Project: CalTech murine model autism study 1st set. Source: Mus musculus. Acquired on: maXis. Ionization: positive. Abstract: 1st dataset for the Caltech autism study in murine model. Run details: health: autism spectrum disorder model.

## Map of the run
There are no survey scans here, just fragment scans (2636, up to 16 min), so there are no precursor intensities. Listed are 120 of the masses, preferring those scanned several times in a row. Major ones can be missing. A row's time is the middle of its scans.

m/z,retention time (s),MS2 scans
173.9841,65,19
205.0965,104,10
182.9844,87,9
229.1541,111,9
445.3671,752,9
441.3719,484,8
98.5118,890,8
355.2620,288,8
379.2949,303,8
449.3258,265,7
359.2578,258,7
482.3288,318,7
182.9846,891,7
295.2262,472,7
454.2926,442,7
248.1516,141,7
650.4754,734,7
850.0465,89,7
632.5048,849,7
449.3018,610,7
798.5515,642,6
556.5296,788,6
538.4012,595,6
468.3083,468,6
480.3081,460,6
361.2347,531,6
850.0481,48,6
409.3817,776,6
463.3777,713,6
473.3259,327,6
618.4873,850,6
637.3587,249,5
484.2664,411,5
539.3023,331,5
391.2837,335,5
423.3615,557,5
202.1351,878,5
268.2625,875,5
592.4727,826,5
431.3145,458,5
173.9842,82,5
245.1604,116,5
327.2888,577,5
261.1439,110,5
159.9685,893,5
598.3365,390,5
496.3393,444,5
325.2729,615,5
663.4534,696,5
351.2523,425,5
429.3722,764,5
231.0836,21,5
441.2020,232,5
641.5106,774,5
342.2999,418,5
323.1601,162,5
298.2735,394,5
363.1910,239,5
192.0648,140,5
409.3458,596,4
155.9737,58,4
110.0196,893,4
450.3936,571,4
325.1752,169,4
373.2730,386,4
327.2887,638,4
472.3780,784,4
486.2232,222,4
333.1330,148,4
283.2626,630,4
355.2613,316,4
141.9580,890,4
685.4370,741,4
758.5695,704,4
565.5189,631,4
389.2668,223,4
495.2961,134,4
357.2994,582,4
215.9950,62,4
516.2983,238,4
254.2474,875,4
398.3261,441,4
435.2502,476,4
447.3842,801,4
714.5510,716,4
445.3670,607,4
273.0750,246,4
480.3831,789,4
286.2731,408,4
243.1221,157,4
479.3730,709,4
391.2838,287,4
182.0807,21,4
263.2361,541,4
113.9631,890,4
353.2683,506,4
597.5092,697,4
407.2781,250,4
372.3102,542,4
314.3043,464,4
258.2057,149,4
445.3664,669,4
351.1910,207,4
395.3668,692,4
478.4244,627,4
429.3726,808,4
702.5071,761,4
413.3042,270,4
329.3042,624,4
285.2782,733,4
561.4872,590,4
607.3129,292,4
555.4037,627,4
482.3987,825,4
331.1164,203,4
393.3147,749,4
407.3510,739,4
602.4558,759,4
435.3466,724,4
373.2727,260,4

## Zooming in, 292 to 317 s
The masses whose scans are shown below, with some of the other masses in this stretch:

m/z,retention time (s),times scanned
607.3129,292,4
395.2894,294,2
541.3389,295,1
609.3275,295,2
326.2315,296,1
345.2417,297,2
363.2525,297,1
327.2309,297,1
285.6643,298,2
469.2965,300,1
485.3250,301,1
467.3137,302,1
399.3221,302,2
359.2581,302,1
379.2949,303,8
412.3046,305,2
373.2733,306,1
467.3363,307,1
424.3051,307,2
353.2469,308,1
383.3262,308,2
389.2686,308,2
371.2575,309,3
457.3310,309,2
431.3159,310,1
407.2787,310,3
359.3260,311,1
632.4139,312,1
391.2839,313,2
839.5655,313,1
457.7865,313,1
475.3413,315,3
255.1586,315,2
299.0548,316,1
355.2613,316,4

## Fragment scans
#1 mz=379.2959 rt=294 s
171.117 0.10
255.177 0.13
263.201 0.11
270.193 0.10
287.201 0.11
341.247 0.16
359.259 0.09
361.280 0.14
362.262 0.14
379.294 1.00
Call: Tentative composition C22H39N2O3+. A better scan would help confirm this.

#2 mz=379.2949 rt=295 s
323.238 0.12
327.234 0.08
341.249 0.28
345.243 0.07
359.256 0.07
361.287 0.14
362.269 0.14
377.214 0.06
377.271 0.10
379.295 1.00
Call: Tentative composition C22H39N2O3+.

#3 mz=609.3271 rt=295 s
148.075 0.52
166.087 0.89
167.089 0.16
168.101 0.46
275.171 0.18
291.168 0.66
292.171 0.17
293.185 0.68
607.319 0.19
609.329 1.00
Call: Likely formula C33H44N4O7 ([M+H]+, ion C33H45N4O7+).
Peaks:
  148.075: C9H10NO+
  166.087: C9H12NO2+
  168.101: C9H14NO2+
  275.171: C11H23N4O4+
  291.168: C16H23N2O3+
  293.185: C16H25N2O3+
  609.329: C33H45N4O7+ (precursor)
Structure candidates for C33H44N4O7 [M+H]+, most likely first:
  CCC1=C(C)C(Cc2[nH]c(Cc3[nH]c(CC4NC(=O)C(C)=C4CCO)c(C)c3CCC(=O)O)c(CCC(=O)O)c2C)NC1=O, p=10%
  none of these, p=90%

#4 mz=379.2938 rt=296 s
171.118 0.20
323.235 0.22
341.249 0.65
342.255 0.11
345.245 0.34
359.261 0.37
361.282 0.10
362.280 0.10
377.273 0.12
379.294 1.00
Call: Tentative composition C22H39N2O3+. A better scan would help confirm this. Some main peaks are unassigned, so the spectrum may be mixed.

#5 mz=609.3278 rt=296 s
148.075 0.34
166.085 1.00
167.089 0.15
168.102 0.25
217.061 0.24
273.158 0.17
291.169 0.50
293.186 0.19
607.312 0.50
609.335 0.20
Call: Likely formula C33H44N4O7 ([M+H]+, ion C33H45N4O7+). Likely class: Tetrapyrroles and derivatives.
Peaks:
  148.075: C9H10NO+
  166.085: C7H10N4O+•
  168.102: C9H14NO2+
  217.061: C11H9N2O3+
  273.158: C16H21N2O2+
  291.169: C16H23N2O3+
  293.186: C16H25N2O3+
Structure candidates for C33H44N4O7 [M+H]+, most likely first:
  CCC1=C(C)C(Cc2[nH]c(Cc3[nH]c(CC4NC(=O)C(C)=C4CCO)c(C)c3CCC(=O)O)c(CCC(=O)O)c2C)NC1=O, p=6%
  CCC1C(=O)NC(Cc2[nH]c(Cc3[nH]c(C=C4NC(=O)C(C)C4CC)c(C)c3CCC(=O)O)c(CCC(=O)O)c2C)C1=CO, p=5%
  CCC1=C(C)C(O)(Cc2[nH]c(Cc3[nH]c(C=C4NC(=O)C(C)C4CC)c(C)c3CCC(=O)O)c(CCC(=O)O)c2C)NC1=O, p=4%
  none of these, p=85%

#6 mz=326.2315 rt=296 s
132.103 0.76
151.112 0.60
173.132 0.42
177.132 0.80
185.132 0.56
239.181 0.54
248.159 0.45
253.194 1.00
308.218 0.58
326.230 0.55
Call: Tentative composition C18H32NO4+. Some main peaks are unassigned, so the spectrum may be mixed.

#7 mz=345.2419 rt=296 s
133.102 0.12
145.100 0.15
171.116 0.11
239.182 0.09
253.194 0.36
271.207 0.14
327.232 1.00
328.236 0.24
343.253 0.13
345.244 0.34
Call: The ion is C22H33O3+. A better scan would help confirm this.
Peaks:
  145.100: C11H13+
  171.116: C13H15+
  253.194: C19H25+
  327.232: C22H31O2+
  345.244: C22H33O3+ (precursor)
Structure candidates for C22H32O3 [M+H]+, most likely first:
  Medrysone, CC(=O)C1CCC2C3CC(C)C4=CC(=O)CCC4(C)C3C(O)CC12C, p=23%
  CC1C(=O)OC2CC3C4CCC5CC(=O)CCC5(C)C4CCC3(C)C21, p=12%
  CCC1CC2C3CCC4=CC(=O)CCC4C3CCC2(C)C1C(=O)CO, p=4%
  none of these, p=61%

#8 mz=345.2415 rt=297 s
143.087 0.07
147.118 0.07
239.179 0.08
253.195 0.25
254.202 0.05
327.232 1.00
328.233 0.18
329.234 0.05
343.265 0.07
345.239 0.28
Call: The ion is C22H33O3+. A better scan would help confirm this.
Peaks:
  239.179: C18H23+
  253.195: C19H25+
  327.232: C22H31O2+
  345.239: C22H33O3+ (precursor)
Structure candidates for C22H32O3 [M+H]+, most likely first:
  Medrysone, CC(=O)C1CCC2C3CC(C)C4=CC(=O)CCC4(C)C3C(O)CC12C, p=23%
  CC1C(=O)OC2CC3C4CCC5CC(=O)CCC5(C)C4CCC3(C)C21, p=12%
  CCC1CC2C3CCC4=CC(=O)CCC4C3CCC2(C)C1C(=O)CO, p=4%
  none of these, p=61%

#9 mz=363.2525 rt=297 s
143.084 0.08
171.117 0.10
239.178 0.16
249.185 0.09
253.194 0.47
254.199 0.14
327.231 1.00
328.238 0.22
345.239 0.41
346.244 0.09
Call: The ion is C22H35O4+. A better scan would help confirm this.
Peaks:
  171.117: C13H15+
  249.185: C16H25O2+
  253.194: C19H25+
  327.231: C22H31O2+
  328.238: C22H32O2+•

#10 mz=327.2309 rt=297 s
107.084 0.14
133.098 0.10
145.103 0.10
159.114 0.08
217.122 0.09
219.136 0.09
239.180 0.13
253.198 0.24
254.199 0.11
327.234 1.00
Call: Unknown.

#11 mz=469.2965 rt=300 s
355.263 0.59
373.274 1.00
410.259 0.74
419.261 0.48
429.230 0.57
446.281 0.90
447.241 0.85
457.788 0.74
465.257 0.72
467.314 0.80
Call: Unknown.

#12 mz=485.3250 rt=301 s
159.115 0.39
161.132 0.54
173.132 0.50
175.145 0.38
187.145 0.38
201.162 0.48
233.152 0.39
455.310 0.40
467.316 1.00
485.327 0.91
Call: The ion is C30H45O5+.

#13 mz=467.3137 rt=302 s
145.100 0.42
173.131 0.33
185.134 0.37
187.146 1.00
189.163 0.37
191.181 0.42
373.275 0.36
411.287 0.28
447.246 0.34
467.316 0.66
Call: Tentative composition C30H43O4+. Some main peaks are unassigned, so the spectrum may be mixed.

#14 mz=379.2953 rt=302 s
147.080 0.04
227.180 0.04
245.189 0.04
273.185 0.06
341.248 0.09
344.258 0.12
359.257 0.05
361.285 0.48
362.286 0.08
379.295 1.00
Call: Likely formula C22H38N2O3 ([M+H]+, ion C22H39N2O3+).
Peaks:
  147.080: C10H11O+
  245.189: C17H25O+
  344.258: C22H34NO2+
  361.285: C22H37N2O2+
  379.295: C22H39N2O3+ (precursor)

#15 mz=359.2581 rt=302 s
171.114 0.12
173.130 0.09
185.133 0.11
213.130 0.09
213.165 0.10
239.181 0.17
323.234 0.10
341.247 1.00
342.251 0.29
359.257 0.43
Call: The ion is C23H35O3+. A better scan would help confirm this.
Peaks:
  323.234: C23H31O+
  341.247: C23H33O2+
  359.257: C23H35O3+ (precursor)
Structure candidates for C23H38O5 [M+H-2H2O]+, most likely first:
  Norcholic acid, CC(CC(=O)O)C1CCC2C3C(O)CC4CC(O)CCC4(C)C3CC(O)C12C, p=29%
  none of these, p=71%

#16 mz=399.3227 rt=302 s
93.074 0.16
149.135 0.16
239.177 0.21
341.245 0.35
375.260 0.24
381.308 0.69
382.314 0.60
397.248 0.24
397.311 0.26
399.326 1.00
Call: Unassigned.

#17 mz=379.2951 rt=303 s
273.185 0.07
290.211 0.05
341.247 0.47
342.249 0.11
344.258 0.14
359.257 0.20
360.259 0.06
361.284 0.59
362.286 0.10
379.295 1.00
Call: Tentative composition C22H39N2O3+. A better scan would help confirm this.

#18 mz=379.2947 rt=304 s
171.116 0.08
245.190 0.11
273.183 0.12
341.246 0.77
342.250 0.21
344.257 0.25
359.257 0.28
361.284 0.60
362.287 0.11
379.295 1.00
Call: Tentative composition C22H39N2O3+. A better scan would help confirm this.

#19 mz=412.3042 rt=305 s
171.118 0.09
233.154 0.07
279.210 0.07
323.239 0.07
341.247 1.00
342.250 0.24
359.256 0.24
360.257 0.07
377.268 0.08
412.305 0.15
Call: The ion is C23H42NO5+. A better scan would help confirm this.
Peaks:
  279.210: C21H27+
  341.247: C23H33O2+
  359.256: C23H35O3+
  377.268: C23H37O4+
  412.305: C23H42NO5+ (precursor)

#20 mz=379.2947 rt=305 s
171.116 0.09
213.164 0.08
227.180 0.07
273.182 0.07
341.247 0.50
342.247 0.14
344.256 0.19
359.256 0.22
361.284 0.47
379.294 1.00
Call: Tentative composition C22H39N2O3+. A better scan would help confirm this.

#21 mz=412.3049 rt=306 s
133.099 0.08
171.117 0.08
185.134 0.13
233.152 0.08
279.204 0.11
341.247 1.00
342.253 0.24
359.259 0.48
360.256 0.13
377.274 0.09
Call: The ion is C23H42NO5+. A better scan would help confirm this.
Peaks:
  171.117: C13H15+
  341.247: C23H33O2+

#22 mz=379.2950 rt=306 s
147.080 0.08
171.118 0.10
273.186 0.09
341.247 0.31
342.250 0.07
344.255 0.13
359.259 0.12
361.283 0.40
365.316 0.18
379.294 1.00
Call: Tentative composition C22H39N2O3+.

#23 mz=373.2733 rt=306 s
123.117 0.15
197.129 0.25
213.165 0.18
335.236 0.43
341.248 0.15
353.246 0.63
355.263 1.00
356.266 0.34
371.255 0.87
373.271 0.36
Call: The ion is C24H37O3+.

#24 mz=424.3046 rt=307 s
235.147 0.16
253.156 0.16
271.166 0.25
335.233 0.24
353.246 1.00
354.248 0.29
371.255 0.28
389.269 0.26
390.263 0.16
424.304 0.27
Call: Likely formula C24H38O5 ([M+NH4]+, ion C24H42NO5+).
Peaks:
  353.246: C24H33O2+
  371.255: C24H35O3+
  389.269: C24H37O4+
  390.263: C23H36NO4+
  424.304: C24H42NO5+ (precursor)

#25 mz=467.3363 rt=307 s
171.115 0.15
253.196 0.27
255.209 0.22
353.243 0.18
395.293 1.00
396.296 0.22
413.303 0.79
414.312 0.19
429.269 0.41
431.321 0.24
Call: The ion is C27H47O6+.

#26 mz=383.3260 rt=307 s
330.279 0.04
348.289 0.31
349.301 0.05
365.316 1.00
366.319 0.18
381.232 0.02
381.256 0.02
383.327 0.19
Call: Likely formula C22H42N2O3 ([M+H]+, ion C22H43N2O3+).
Peaks:
  348.289: C22H38NO2+
  365.316: C22H41N2O2+
  383.327: C22H43N2O3+ (precursor)

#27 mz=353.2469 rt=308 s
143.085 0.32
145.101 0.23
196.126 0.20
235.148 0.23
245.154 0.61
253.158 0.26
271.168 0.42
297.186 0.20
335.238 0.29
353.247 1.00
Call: The ion is C24H33O2+. Another ion of the same compound would help confirm this.

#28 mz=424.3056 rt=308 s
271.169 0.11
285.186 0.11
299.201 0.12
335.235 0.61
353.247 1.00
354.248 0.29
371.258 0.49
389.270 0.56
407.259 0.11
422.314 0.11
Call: Tentatively 7-Ketodeoxycholic acid, CC(CCC(=O)O)C1CCC2C3C(=O)CC4CC(O)CCC4(C)C3CC(O)C12C (C24H38O5, [M+NH4]+).
Peaks:
  335.235: C24H31O+
  353.247: C24H33O2+
  371.258: C24H35O3+
Structure candidates for C24H38O5 [M+NH4]+, most likely first:
  7-Ketodeoxycholic acid, CC(CCC(=O)O)C1CCC2C3C(=O)CC4CC(O)CCC4(C)C3CC(O)C12C, p=58%
  3beta,7alpha,12alpha-Trihydroxychol-5-en-24-oic Acid, CC(CCC(=O)O)C1CCC2C3C(O)C=C4CC(O)CCC4(C)C3CC(O)C12C, p=5%
  CC(CCC(=O)O)C1CCC2C3C(=CC(O)C12C)C1(C)CCC(O)CC1CC3O, p=4%
  3-Dehydrocholic acid, CC(CCC(=O)O)C1CCC2C3C(O)CC4CC(=O)CCC4(C)C3CC(O)C12C, p=3%
  none of these, p=30%

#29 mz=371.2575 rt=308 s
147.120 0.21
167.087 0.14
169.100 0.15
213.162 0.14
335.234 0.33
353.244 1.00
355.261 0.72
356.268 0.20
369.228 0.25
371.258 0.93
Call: Comes out with scan 28, and the two masses fit one molecule, C24H38O5, as [M+NH4]+ there and [M+H-2H2O]+ here. That would make the ion C24H35O3+.

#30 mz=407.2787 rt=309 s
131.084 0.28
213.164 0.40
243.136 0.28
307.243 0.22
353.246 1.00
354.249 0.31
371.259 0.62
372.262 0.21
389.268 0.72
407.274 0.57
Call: Elutes with scan 28, and together they fit one molecule, C24H38O5, as [M+NH4]+ there and [M+H]+ here. Without that clue: Precursor loses H2O to 389.268, 3 H2O to 353.246.

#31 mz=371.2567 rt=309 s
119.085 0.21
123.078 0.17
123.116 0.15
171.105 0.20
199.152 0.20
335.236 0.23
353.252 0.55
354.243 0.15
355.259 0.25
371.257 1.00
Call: Comes out with scan 28, and together they fit one molecule, C24H38O5, as [M+NH4]+ there and [M+H-2H2O]+ here. So this ion is probably C24H35O3+.

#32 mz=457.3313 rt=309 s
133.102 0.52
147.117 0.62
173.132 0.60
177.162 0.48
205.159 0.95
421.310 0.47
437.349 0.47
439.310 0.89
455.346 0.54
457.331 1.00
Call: Tentative composition C29H45O4+. Some main peaks are unassigned, so the spectrum may be mixed.

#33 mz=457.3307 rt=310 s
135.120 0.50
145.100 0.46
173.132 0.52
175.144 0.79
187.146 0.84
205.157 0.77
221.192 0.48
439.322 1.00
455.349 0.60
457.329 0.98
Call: The ion is C29H45O4+.

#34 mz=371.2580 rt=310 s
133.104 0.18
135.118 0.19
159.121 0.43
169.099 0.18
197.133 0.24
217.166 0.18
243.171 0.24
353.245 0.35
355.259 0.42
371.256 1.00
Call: Appears at about the same time as scan 28, and the two masses fit one molecule, C24H38O5, as [M+NH4]+ there and [M+H-2H2O]+ here. The ion is then C24H35O3+.

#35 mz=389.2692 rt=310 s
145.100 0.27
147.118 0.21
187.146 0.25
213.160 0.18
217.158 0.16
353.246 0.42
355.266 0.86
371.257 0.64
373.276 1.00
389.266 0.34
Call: Comes out with scan 28, and together they fit one molecule, C24H38O5, as [M+NH4]+ there and [M+H-H2O]+ here. That would make the ion C24H37O4+.

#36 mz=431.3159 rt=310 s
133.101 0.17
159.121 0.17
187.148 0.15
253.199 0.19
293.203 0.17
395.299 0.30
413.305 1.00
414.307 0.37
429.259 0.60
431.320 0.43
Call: The ion is C27H43O4+.

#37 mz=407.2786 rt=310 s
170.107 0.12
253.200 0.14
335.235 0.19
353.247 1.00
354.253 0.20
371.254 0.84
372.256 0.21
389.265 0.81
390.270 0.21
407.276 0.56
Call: Comes out with scan 28, and together they fit one molecule, C24H38O5, as [M+NH4]+ there and [M+H]+ here. That would make the ion C24H39O5+.

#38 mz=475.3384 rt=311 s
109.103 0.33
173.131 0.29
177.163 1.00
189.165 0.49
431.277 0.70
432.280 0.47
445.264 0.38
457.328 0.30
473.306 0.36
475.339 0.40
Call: Tentative composition C29H47O5+. A better scan would help confirm this. Some main peaks are unassigned, so the spectrum may be mixed.

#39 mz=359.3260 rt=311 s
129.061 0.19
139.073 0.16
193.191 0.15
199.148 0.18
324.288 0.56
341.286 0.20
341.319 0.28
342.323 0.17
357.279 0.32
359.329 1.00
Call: Precursor loses H2O + NH3 to 324.288.

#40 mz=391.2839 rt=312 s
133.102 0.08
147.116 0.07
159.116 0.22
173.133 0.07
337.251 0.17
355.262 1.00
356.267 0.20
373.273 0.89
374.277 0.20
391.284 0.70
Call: The ion is C24H39O4+.
Peaks:
  147.116: C11H15+
  159.116: C12H15+
  173.133: C13H17+
  337.251: C24H33O+
  355.262: C24H35O2+
  373.273: C24H37O3+
  391.284: C24H39O4+ (precursor)
Structure candidates, most likely first:
  3beta-Hydroxy-11-oxo-5beta-cholan-24-oic Acid, CC(CCC(=O)O)C1CCC2C3CCC4CC(O)CCC4(C)C3C(=O)CC12C as [M+H]+, p=6%
  cholic acid, CC(CCC(=O)O)C1CCC2C3C(O)CC4CC(O)CCC4(C)C3CC(O)C12C as [M+H-H2O]+, p=4%
  3a,7k-chenodeoxy-cholic-acid, CC(CCC(=O)O)C1CCC2C3C(=O)CC4CC(O)CCC4(C)C3CCC12C as [M+H]+, p=4%
  none of these, p=86%

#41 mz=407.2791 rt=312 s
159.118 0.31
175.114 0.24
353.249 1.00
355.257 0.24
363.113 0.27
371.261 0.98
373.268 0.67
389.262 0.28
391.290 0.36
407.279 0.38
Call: Appears at about the same time as scan 28, and together they fit one molecule, C24H38O5, as [M+NH4]+ there and [M+H]+ here. The ion is then C24H39O5+.

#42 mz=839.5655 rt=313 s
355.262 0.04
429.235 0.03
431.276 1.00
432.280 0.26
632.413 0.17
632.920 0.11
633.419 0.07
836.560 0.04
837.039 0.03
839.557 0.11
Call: The ion is C48H80NaO10+. Likely class: Steroids and steroid derivatives.
Peaks:
  355.262: C24H35O2+
  431.276: C24H40NaO5+

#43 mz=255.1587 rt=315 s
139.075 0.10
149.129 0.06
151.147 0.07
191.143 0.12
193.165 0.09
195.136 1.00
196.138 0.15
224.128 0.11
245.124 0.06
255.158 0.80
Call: Tentative composition C14H23O4+. This spectrum alone may not be enough to confirm it.

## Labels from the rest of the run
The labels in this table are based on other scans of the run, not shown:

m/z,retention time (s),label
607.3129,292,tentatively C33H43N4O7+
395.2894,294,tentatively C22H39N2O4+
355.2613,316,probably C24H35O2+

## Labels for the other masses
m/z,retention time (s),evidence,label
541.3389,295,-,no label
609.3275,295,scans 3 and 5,probably C33H44N4O7 [M+H]+
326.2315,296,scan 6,tentatively C18H32NO4+ (the spectrum may be mixed)
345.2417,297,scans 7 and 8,probably C22H33O3+
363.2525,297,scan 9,probably C22H35O4+
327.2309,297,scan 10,no label
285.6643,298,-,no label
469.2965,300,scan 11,no label
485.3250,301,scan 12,probably C30H45O5+
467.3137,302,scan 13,tentatively C30H43O4+ (the spectrum may be mixed)
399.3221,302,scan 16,no label
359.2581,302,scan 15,probably C23H35O3+
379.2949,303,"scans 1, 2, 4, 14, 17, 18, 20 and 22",probably C22H38N2O3 [M+H]+
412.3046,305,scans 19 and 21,probably C23H42NO5+
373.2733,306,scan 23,probably C24H37O3+
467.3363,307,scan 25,probably C27H47O6+
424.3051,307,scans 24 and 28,"tentatively 7-Ketodeoxycholic acid, C24H38O5 [M+NH4]+"
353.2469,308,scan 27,probably C24H33O2+
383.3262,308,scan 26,probably C22H42N2O3 [M+H]+
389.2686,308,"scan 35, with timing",probably [M+H-H2O]+ of the molecule that gives 424.3051 (tentatively 7-Ketodeoxycholic acid)
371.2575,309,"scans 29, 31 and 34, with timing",probably [M+H-2H2O]+ of the molecule that gives 424.3051 (tentatively 7-Ketodeoxycholic acid)
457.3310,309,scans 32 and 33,tentatively C29H45O4+ (the spectrum may be mixed)
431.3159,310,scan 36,probably C27H43O4+
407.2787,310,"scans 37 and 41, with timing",probably [M+H]+ of the molecule that gives 424.3051 (tentatively 7-Ketodeoxycholic acid)
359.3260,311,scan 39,no label
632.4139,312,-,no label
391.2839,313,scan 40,C24H39O4+
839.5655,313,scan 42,C48H80NaO10+
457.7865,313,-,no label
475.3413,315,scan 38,tentatively C29H47O5+ (the spectrum may be mixed)
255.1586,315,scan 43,tentatively C14H23O4+
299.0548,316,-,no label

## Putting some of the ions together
- At 307 s, 4 masses probably come from one molecule, tentatively 7-Ketodeoxycholic acid (C24H38O5): 424.3051 [M+NH4]+, 407.2787 [M+H]+, 389.2686 [M+H-H2O]+ and 371.2575 [M+H-2H2O]+.